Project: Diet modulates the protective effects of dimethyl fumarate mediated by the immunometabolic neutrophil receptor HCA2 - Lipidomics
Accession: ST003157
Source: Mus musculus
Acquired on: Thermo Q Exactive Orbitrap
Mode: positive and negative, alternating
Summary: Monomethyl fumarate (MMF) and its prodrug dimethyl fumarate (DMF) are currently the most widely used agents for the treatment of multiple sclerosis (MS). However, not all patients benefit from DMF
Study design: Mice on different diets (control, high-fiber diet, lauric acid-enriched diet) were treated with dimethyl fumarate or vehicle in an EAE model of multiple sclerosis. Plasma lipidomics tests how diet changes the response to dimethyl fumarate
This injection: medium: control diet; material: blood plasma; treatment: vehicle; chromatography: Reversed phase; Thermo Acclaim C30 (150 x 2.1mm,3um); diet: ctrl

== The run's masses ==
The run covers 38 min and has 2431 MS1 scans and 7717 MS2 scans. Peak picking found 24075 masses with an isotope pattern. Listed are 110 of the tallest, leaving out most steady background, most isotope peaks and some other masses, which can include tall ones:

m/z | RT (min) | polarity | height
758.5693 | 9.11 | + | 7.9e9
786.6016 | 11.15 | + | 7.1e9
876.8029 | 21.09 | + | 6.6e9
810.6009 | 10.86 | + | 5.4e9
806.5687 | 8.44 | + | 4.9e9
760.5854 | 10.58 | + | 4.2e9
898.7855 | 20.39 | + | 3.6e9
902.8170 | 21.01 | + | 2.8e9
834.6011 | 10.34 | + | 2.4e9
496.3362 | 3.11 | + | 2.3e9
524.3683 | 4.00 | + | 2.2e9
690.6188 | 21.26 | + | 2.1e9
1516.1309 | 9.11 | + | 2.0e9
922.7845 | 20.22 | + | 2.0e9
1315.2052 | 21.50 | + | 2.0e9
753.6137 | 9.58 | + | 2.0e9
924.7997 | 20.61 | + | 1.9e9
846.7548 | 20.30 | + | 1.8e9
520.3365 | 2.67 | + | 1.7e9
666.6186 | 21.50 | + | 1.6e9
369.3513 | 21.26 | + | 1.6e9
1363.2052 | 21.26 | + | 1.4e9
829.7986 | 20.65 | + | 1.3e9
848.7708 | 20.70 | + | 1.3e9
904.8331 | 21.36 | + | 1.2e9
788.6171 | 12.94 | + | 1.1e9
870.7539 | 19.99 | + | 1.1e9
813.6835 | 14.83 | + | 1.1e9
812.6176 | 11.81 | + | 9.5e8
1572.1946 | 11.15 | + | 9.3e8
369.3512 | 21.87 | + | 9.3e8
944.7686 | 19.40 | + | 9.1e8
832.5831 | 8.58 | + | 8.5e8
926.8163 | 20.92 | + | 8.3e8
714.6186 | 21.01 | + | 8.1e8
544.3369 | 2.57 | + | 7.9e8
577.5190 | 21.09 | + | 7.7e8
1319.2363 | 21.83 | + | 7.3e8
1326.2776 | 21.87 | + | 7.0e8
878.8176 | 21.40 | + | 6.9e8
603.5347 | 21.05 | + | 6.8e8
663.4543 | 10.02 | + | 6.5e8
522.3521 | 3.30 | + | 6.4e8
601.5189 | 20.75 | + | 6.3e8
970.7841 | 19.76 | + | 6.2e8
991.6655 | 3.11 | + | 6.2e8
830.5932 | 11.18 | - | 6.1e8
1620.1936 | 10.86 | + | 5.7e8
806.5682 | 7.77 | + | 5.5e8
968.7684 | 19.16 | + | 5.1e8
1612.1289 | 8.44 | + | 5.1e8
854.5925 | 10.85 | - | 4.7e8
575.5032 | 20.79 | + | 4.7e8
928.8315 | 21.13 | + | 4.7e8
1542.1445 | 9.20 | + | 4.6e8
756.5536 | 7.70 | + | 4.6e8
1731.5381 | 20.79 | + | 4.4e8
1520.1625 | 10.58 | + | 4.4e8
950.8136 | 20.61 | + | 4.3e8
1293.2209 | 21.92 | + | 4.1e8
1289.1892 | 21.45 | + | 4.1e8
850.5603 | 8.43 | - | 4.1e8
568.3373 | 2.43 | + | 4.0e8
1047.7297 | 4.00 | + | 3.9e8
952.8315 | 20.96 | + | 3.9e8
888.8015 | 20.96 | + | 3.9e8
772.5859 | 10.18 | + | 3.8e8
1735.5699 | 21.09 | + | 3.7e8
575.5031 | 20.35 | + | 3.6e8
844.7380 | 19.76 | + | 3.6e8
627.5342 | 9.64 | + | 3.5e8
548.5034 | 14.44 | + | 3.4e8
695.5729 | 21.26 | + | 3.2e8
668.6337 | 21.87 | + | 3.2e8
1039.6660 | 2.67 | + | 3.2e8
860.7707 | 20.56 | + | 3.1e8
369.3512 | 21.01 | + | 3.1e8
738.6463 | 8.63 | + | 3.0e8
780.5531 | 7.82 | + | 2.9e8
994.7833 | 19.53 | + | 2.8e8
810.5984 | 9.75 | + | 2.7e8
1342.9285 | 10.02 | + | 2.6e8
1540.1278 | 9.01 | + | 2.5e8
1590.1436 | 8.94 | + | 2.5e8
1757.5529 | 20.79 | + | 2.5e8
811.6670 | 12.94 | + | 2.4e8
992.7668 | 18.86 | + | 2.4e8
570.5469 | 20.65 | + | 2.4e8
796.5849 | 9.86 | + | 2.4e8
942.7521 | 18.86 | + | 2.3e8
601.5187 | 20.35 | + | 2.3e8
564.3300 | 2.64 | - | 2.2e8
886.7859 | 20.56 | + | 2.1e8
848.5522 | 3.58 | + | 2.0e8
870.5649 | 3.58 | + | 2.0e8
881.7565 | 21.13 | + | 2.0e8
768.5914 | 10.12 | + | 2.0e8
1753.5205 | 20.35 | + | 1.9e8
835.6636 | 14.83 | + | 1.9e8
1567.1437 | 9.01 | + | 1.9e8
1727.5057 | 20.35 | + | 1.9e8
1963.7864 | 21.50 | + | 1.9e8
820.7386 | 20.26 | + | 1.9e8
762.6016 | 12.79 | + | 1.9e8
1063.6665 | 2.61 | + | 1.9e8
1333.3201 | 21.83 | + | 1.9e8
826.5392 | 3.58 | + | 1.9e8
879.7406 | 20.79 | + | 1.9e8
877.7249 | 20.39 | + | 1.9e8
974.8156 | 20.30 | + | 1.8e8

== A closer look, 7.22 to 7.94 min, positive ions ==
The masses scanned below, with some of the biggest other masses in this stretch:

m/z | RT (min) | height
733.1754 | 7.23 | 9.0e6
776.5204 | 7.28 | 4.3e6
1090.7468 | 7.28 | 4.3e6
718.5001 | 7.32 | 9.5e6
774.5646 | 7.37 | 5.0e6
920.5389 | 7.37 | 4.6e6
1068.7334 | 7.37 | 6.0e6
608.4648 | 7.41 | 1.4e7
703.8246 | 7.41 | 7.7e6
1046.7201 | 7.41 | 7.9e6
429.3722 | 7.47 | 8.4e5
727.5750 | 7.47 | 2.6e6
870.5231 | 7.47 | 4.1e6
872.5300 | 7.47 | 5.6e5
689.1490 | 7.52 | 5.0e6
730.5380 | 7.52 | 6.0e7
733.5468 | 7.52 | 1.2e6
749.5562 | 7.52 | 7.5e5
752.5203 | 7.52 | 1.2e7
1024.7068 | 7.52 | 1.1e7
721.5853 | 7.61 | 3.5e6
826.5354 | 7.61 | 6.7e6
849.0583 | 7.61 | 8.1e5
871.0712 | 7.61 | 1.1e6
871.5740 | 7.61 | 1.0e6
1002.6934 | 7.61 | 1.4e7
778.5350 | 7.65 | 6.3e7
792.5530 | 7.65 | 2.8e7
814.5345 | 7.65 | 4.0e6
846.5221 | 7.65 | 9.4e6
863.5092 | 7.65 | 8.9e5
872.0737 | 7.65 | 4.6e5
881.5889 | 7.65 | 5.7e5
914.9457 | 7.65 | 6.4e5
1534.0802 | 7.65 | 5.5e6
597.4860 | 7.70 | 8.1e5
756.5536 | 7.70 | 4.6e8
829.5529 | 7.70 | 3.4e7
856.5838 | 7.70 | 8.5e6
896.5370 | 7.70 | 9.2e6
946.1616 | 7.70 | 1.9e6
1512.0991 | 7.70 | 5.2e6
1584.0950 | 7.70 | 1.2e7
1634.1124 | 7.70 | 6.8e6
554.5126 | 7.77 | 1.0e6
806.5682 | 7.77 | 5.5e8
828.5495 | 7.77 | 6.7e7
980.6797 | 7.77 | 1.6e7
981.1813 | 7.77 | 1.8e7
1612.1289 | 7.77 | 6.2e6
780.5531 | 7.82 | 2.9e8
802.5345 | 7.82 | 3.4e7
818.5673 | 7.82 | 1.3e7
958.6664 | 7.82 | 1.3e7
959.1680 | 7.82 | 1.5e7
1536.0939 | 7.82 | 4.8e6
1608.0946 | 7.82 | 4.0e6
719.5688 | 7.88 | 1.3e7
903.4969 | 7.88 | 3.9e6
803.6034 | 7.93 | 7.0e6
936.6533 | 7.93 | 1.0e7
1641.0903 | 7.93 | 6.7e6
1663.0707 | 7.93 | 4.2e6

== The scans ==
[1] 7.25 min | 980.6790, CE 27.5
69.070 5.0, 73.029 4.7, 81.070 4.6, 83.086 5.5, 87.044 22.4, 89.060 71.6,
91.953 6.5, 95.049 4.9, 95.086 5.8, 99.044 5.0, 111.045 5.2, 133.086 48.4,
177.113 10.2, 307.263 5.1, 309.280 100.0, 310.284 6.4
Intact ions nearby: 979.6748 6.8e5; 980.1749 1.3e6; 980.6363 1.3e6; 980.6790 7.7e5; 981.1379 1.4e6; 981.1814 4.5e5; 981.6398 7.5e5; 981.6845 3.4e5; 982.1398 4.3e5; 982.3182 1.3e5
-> Low-mass fragments fit 95.086 C7H11+, 89.060 C4H9O2+, 87.044 C4H7O2+, 83.086 C6H11+. Formula: undetermined. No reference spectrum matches. The spectrum may be mixed.

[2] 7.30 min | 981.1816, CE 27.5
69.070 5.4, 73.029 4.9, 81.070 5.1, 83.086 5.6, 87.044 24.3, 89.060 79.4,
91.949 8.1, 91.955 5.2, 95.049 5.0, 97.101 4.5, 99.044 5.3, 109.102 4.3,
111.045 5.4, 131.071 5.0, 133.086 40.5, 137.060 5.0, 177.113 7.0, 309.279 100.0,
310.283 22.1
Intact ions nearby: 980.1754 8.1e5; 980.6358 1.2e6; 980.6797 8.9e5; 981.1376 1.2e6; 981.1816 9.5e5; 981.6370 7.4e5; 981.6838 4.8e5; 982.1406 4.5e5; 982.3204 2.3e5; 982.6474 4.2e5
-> Low-mass fragments fit 89.060 C4H9O2+, 87.044 C4H7O2+, 83.086 C6H11+, 81.070 C6H9+, 69.070 C5H9+. Formula: undetermined. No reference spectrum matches. The spectrum may be mixed.

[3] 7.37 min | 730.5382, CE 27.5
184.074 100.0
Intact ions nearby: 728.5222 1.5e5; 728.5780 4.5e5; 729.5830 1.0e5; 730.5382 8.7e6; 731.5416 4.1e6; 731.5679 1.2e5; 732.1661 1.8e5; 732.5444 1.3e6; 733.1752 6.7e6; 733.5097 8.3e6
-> The ion is C40H77NO8P+. (p = 1.00) Likely class: Glycerophospholipids.

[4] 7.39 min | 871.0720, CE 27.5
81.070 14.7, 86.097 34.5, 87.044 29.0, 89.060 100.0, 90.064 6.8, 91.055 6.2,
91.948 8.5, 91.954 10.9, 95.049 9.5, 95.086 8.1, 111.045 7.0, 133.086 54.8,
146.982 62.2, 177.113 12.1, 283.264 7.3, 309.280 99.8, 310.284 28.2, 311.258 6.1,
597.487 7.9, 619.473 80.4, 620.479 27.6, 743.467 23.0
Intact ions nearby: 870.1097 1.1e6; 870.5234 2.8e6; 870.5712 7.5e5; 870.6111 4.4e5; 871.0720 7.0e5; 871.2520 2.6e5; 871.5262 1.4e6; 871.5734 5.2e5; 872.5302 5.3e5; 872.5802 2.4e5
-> Low-mass fragments fit 95.086 C7H11+, 89.060 C4H9O2+, 87.044 C4H7O2+, 86.097 C5H12N+, 81.070 C6H9+. Formula: undetermined. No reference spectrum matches. The spectrum may be mixed.

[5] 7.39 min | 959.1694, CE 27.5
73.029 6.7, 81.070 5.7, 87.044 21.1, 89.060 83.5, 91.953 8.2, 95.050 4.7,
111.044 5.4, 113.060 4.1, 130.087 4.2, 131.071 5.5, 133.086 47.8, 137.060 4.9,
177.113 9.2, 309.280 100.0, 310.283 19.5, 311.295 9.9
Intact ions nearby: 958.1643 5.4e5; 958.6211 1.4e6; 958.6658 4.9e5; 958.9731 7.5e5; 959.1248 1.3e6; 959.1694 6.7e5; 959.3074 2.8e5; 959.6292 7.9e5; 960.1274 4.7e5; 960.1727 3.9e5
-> Low-mass fragments fit 89.060 C4H9O2+, 87.044 C4H7O2+, 81.070 C6H9+, 73.029 C3H5O2+. Formula: undetermined. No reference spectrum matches. The spectrum may be mixed.

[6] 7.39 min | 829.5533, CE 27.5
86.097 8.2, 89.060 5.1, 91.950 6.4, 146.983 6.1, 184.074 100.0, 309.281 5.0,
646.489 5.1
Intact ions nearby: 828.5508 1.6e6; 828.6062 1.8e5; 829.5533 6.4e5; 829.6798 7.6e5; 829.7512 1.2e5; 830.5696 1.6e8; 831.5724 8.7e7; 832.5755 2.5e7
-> Ion formula probably C46H80NNaO8P+. The selected precursor is its M+1 isotope peak. (p = 0.63) The spectrum may be mixed.

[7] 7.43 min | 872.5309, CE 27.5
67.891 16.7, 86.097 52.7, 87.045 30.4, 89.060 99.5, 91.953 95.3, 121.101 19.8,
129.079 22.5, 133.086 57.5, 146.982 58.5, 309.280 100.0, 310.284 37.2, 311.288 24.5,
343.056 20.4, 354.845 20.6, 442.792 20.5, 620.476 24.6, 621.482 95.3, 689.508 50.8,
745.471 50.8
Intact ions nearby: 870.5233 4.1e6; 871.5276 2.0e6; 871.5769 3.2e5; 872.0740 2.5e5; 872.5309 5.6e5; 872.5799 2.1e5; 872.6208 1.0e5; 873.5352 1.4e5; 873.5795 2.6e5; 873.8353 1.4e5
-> Low-mass fragments fit 89.060 C4H9O2+, 87.045 C4H7O2+, 86.097 C5H12N+. Formula: undetermined. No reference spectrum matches. The spectrum may be mixed.

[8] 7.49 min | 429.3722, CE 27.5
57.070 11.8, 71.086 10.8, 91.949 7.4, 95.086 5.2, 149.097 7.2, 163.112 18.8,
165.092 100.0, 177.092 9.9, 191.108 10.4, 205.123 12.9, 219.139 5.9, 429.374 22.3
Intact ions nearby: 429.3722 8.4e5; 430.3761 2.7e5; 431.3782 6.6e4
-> The ion is C29H49O2+. (p = 0.99). Likely class: Prenol lipids.
Candidates, with the chance of each:
- Cc1c(C)c2c(c(C)c1O)C=CC(C)(CCCC(C)CCCC(C)CCCC(C)C)O2 as [M+H]+ 12%
- Tocopherylquinone, CC1=C(C)C(=O)C(CCC(C)(O)CCCC(C)CCCC(C)CCCC(C)C)=C(C)C1=O as [M+H-H2O]+ 9%
- Cc1c(C)c2c(c(C)c1O)CCC(C)(CCCC(C)CCCC(C)CCCC(C)(C)O)O2 as [M+H-H2O]+ 4%
- 13-hydroxy-alpha-tocopherol, Cc1c(C)c2c(c(C)c1O)CCC(C)(CCCC(C)CCCC(C)CCCC(C)CO)O2 as [M+H-H2O]+ 3%
- other 72%

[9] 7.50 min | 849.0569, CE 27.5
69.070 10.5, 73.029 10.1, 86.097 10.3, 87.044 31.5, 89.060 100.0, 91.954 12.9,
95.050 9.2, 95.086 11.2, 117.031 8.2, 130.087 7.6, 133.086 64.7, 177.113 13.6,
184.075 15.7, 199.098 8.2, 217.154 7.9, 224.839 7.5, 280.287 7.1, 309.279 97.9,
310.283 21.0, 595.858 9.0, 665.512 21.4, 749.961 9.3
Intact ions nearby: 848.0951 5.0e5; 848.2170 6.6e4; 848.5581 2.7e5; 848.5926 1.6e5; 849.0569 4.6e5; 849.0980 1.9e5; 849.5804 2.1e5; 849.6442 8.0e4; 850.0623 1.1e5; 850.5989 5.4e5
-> Low-mass fragments fit 95.086 C7H11+, 89.060 C4H9O2+, 87.044 C4H7O2+, 86.097 C5H12N+, 69.070 C5H9+. Formula: undetermined. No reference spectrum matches. The spectrum may be mixed.

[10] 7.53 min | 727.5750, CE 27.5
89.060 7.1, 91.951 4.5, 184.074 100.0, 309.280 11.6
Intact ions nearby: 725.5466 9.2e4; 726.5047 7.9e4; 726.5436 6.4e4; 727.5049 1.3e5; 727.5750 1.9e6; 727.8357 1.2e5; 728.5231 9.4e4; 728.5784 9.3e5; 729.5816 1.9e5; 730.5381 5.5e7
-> sphingomyelin; SM 36:3;O2; C41H79N2O6P; [M+H]+.

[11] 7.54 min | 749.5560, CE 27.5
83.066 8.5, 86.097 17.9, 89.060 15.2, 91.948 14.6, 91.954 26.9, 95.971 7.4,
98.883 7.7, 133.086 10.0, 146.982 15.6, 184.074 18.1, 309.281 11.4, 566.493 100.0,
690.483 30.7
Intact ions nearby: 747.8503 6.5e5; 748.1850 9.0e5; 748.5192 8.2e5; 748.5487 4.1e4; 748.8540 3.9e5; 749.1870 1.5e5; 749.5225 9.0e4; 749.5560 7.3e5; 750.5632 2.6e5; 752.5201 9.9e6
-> Appears at about the same time as scan 10, and together they fit one molecule, C41H79N2O6P, as [M+H]+ there and [M+Na]+ here. [M+Na]+ of SM 36:3;O2, C41H79N2O6P. (p = 0.94)

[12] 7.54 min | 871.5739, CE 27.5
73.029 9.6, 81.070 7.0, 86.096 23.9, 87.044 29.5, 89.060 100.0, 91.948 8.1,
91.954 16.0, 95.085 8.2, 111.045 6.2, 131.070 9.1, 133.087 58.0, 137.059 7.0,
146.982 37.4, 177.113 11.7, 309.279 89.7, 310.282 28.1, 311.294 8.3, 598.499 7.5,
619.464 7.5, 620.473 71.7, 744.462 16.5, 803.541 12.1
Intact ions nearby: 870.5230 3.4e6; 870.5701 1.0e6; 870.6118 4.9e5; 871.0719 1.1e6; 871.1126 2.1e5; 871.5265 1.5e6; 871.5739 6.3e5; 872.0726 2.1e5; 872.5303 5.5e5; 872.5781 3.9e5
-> Low-mass fragments fit 89.060 C4H9O2+, 87.044 C4H7O2+, 86.096 C5H12N+, 81.070 C6H9+, 73.029 C3H5O2+. Formula: undetermined. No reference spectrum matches. The spectrum may be mixed.

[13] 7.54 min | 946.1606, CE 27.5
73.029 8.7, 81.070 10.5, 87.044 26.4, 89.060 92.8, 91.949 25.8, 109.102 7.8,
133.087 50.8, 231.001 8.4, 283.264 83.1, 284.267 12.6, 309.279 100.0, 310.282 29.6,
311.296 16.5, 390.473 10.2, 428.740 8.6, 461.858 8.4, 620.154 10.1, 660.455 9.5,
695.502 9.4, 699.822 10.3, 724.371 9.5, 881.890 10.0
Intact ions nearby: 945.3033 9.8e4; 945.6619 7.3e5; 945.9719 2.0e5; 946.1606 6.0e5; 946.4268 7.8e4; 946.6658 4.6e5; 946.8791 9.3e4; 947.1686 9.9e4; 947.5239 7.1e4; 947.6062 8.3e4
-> Low-mass fragments fit 109.102 C8H13+, 89.060 C4H9O2+, 87.044 C4H7O2+, 81.070 C6H9+, 73.029 C3H5O2+. Formula: undetermined. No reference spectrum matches. The spectrum may be mixed.

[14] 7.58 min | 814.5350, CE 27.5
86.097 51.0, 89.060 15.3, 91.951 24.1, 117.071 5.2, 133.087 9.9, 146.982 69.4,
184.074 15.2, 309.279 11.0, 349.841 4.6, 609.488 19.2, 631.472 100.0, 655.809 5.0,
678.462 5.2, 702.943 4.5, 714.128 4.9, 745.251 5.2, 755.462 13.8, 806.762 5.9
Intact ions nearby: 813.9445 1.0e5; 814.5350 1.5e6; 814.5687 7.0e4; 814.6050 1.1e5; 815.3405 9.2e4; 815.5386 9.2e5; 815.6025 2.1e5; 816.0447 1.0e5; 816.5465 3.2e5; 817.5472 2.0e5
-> Likely formula C45H78NO8P ([M+Na]+, ion C45H78NNaO8P+). (p = 0.94)

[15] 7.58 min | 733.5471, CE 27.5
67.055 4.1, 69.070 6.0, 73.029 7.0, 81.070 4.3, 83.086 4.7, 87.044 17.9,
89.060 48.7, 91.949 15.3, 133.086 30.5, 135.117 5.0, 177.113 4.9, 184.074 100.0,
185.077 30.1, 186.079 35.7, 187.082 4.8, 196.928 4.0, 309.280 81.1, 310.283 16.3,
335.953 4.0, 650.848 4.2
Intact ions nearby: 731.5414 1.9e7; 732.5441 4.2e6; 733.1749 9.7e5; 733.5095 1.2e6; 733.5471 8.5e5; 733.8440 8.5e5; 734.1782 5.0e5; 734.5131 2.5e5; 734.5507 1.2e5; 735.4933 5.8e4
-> Ion formula probably C39H78N2O8P+. This ion alone may not settle the call. (p = 0.77) The spectrum may be mixed.

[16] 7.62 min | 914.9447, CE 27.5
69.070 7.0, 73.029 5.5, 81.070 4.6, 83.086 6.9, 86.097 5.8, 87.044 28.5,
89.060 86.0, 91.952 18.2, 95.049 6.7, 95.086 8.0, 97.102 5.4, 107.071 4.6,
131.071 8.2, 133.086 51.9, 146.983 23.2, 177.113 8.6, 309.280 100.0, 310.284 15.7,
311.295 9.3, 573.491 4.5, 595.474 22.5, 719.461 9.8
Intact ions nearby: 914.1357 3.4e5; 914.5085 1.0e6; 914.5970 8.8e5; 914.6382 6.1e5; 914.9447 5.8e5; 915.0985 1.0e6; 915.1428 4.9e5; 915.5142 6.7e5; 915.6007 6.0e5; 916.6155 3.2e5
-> Low-mass fragments fit 95.086 C7H11+, 89.060 C4H9O2+, 87.044 C4H7O2+, 83.086 C6H11+, 69.070 C5H9+. Formula: undetermined. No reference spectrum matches. The spectrum may be mixed.

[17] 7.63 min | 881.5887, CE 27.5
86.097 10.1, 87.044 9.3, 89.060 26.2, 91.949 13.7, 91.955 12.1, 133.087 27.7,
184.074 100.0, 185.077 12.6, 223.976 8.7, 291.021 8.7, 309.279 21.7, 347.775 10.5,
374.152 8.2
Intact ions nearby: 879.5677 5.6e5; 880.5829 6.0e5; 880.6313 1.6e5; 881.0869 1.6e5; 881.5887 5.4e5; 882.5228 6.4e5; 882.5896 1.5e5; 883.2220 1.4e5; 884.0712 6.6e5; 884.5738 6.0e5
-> Likely the lipid PC 44:11 (C52H82NO8P, [M+H]+). The selected precursor is its M+1 isotope peak. (p = 0.79)

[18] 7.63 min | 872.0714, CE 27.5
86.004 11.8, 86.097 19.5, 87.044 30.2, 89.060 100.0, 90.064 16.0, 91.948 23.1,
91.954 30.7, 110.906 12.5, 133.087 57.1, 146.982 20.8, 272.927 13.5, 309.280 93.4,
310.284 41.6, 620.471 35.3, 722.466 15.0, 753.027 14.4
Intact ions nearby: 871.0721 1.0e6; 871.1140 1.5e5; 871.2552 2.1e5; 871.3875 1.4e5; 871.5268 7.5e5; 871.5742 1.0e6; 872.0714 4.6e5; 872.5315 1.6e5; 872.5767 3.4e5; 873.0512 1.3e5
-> Low-mass fragments fit 89.060 C4H9O2+, 87.044 C4H7O2+, 86.097 C5H12N+. Formula: undetermined. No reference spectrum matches. The spectrum may be mixed.

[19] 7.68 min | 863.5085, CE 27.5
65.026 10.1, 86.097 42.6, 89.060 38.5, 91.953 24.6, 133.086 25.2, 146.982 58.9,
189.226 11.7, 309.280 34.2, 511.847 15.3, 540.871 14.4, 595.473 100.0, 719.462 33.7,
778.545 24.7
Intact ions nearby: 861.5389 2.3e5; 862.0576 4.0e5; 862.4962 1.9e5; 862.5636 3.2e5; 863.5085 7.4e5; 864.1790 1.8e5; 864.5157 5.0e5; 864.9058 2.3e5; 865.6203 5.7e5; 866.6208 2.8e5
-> Low-mass fragments fit 89.060 C4H9O2+, 86.097 C5H12N+. Formula: undetermined. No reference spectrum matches.

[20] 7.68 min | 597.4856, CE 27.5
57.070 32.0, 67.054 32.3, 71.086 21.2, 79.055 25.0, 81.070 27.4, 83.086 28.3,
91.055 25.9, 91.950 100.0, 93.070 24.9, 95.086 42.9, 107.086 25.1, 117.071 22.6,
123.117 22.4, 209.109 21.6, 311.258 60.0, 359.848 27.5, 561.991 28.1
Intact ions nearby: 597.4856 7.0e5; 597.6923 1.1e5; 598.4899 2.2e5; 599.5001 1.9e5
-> Low-mass fragments fit 95.086 C7H11+, 83.086 C6H11+, 81.070 C6H9+, 67.054 C5H7+, 57.070 C4H9+. Formula: undetermined. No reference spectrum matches.

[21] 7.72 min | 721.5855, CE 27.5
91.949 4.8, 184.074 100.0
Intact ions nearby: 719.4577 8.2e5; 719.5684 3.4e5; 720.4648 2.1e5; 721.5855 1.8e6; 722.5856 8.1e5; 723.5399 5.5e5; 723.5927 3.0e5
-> Likely the lipid SM 34:0;O3 (C39H81N2O7P, [M+H]+). This scan alone may not settle the call. (p = 0.78)

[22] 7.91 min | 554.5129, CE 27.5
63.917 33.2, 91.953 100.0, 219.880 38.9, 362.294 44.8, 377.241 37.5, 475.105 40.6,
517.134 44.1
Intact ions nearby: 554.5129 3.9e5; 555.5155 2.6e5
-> Ion formula probably C34H68NO4+. This scan alone may not settle the call. Some main peaks are unassigned, so the spectrum may be mixed.

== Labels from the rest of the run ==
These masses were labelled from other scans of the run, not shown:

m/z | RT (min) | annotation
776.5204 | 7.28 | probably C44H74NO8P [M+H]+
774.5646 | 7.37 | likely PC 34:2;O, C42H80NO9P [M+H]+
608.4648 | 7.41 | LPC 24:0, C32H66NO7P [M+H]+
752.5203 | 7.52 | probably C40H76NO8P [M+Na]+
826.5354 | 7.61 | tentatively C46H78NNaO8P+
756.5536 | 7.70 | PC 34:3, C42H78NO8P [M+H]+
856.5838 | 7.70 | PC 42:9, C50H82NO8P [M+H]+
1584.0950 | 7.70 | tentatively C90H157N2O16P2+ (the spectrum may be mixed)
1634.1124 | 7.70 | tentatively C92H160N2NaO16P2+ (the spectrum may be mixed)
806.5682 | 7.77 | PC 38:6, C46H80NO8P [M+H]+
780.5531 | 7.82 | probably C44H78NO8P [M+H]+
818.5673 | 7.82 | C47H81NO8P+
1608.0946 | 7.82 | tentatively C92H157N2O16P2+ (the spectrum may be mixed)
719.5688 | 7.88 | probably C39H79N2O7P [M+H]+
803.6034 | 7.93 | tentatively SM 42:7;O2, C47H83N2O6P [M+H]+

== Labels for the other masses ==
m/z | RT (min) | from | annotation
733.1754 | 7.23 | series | likely a PEG-type polymer or detergent, one of a series 44.026 Da apart in neutral mass
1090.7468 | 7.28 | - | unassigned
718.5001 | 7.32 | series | likely a PEG-type polymer or detergent, one of a series 44.026 Da apart in neutral mass
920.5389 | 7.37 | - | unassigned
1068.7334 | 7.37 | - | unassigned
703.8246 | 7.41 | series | likely a PEG-type polymer or detergent, one of a series 44.026 Da apart in neutral mass
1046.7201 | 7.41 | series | likely a PEG-type polymer or detergent, one of a series 44.026 Da apart in neutral mass
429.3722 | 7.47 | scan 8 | C29H49O2+
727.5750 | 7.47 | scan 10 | SM 36:3;O2, C41H79N2O6P [M+H]+
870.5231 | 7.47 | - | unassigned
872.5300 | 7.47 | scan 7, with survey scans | probably an isotope peak of 870.5231
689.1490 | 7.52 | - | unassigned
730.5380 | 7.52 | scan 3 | C40H77NO8P+
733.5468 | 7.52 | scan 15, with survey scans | probably an isotope peak of 730.5380, and not the ion that its scan alone suggests
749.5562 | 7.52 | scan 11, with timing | probably [M+Na]+ of the molecule that gives 727.5750 (SM 36:3;O2)
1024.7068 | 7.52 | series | likely a PEG-type polymer or detergent, one of a series 44.026 Da apart in neutral mass
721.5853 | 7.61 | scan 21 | likely SM 34:0;O3, C39H81N2O7P [M+H]+
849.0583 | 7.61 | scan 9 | unassigned
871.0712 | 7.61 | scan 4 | unassigned
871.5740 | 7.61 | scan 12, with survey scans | probably an isotope peak of 871.0712
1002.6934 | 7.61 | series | likely a PEG-type polymer or detergent, one of a series 44.026 Da apart in neutral mass
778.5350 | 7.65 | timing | probably [M+Na]+ of the molecule that gives 756.5536 (PC 34:3)
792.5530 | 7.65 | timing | probably [M+H]+ of the molecule that gives 814.5345 (C45H78NO8P)
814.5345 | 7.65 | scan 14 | probably C45H78NO8P [M+Na]+
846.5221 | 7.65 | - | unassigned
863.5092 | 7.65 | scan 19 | unassigned
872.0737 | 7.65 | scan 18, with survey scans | probably an isotope peak of 871.0712
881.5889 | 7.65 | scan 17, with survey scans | probably an isotope peak of 880.5814
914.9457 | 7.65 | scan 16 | unassigned
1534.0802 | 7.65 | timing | probably [2M+Na]+ of the molecule that gives 756.5536 (PC 34:3)
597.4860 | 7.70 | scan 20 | unassigned
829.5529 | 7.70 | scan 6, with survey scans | probably an isotope peak of 828.5495
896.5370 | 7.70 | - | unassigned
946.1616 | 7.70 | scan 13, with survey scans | probably an isotope peak of 945.6590
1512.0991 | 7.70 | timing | probably [2M+H]+ of the molecule that gives 756.5536 (PC 34:3)
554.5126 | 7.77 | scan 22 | tentatively C34H68NO4+ (the spectrum may be mixed)
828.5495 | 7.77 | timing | probably [M+Na]+ of the molecule that gives 806.5682 (PC 38:6)
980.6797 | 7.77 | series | likely a PEG-type polymer or detergent, one of a series 44.026 Da apart in neutral mass
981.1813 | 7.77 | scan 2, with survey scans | probably an isotope peak of 980.6797
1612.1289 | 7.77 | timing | probably [2M+H]+ of the molecule that gives 806.5682 (PC 38:6)
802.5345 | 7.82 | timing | probably [M+Na]+ of the molecule that gives 780.5531 (C44H78NO8P)
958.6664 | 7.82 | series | likely a PEG-type polymer or detergent, one of a series 44.026 Da apart in neutral mass
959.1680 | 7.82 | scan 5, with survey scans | probably an isotope peak of 958.6664
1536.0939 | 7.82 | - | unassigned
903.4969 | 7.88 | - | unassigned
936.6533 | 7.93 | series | likely a PEG-type polymer or detergent, one of a series 44.026 Da apart in neutral mass
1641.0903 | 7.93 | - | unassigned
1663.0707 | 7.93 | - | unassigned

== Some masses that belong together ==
- At 7.47 min, 2 masses probably come from one molecule, SM 36:3;O2 (C41H79N2O6P): 727.5750 [M+H]+ and 749.5562 [M+Na]+.
- At 7.65 min, 2 masses probably come from one molecule, C45H78NO8P: 814.5345 [M+Na]+ and 792.5530 [M+H]+.
- At 7.70 min, 4 masses probably come from one molecule, PC 34:3 (C42H78NO8P): 756.5536 [M+H]+, 778.5350 [M+Na]+, 1512.0991 [2M+H]+ and 1534.0802 [2M+Na]+.
- At 7.77 min, 3 masses probably come from one molecule, PC 38:6 (C46H80NO8P): 806.5682 [M+H]+, 828.5495 [M+Na]+ and 1612.1289 [2M+H]+.
- At 7.82 min, 2 masses probably come from one molecule, C44H78NO8P: 780.5531 [M+H]+ and 802.5345 [M+Na]+.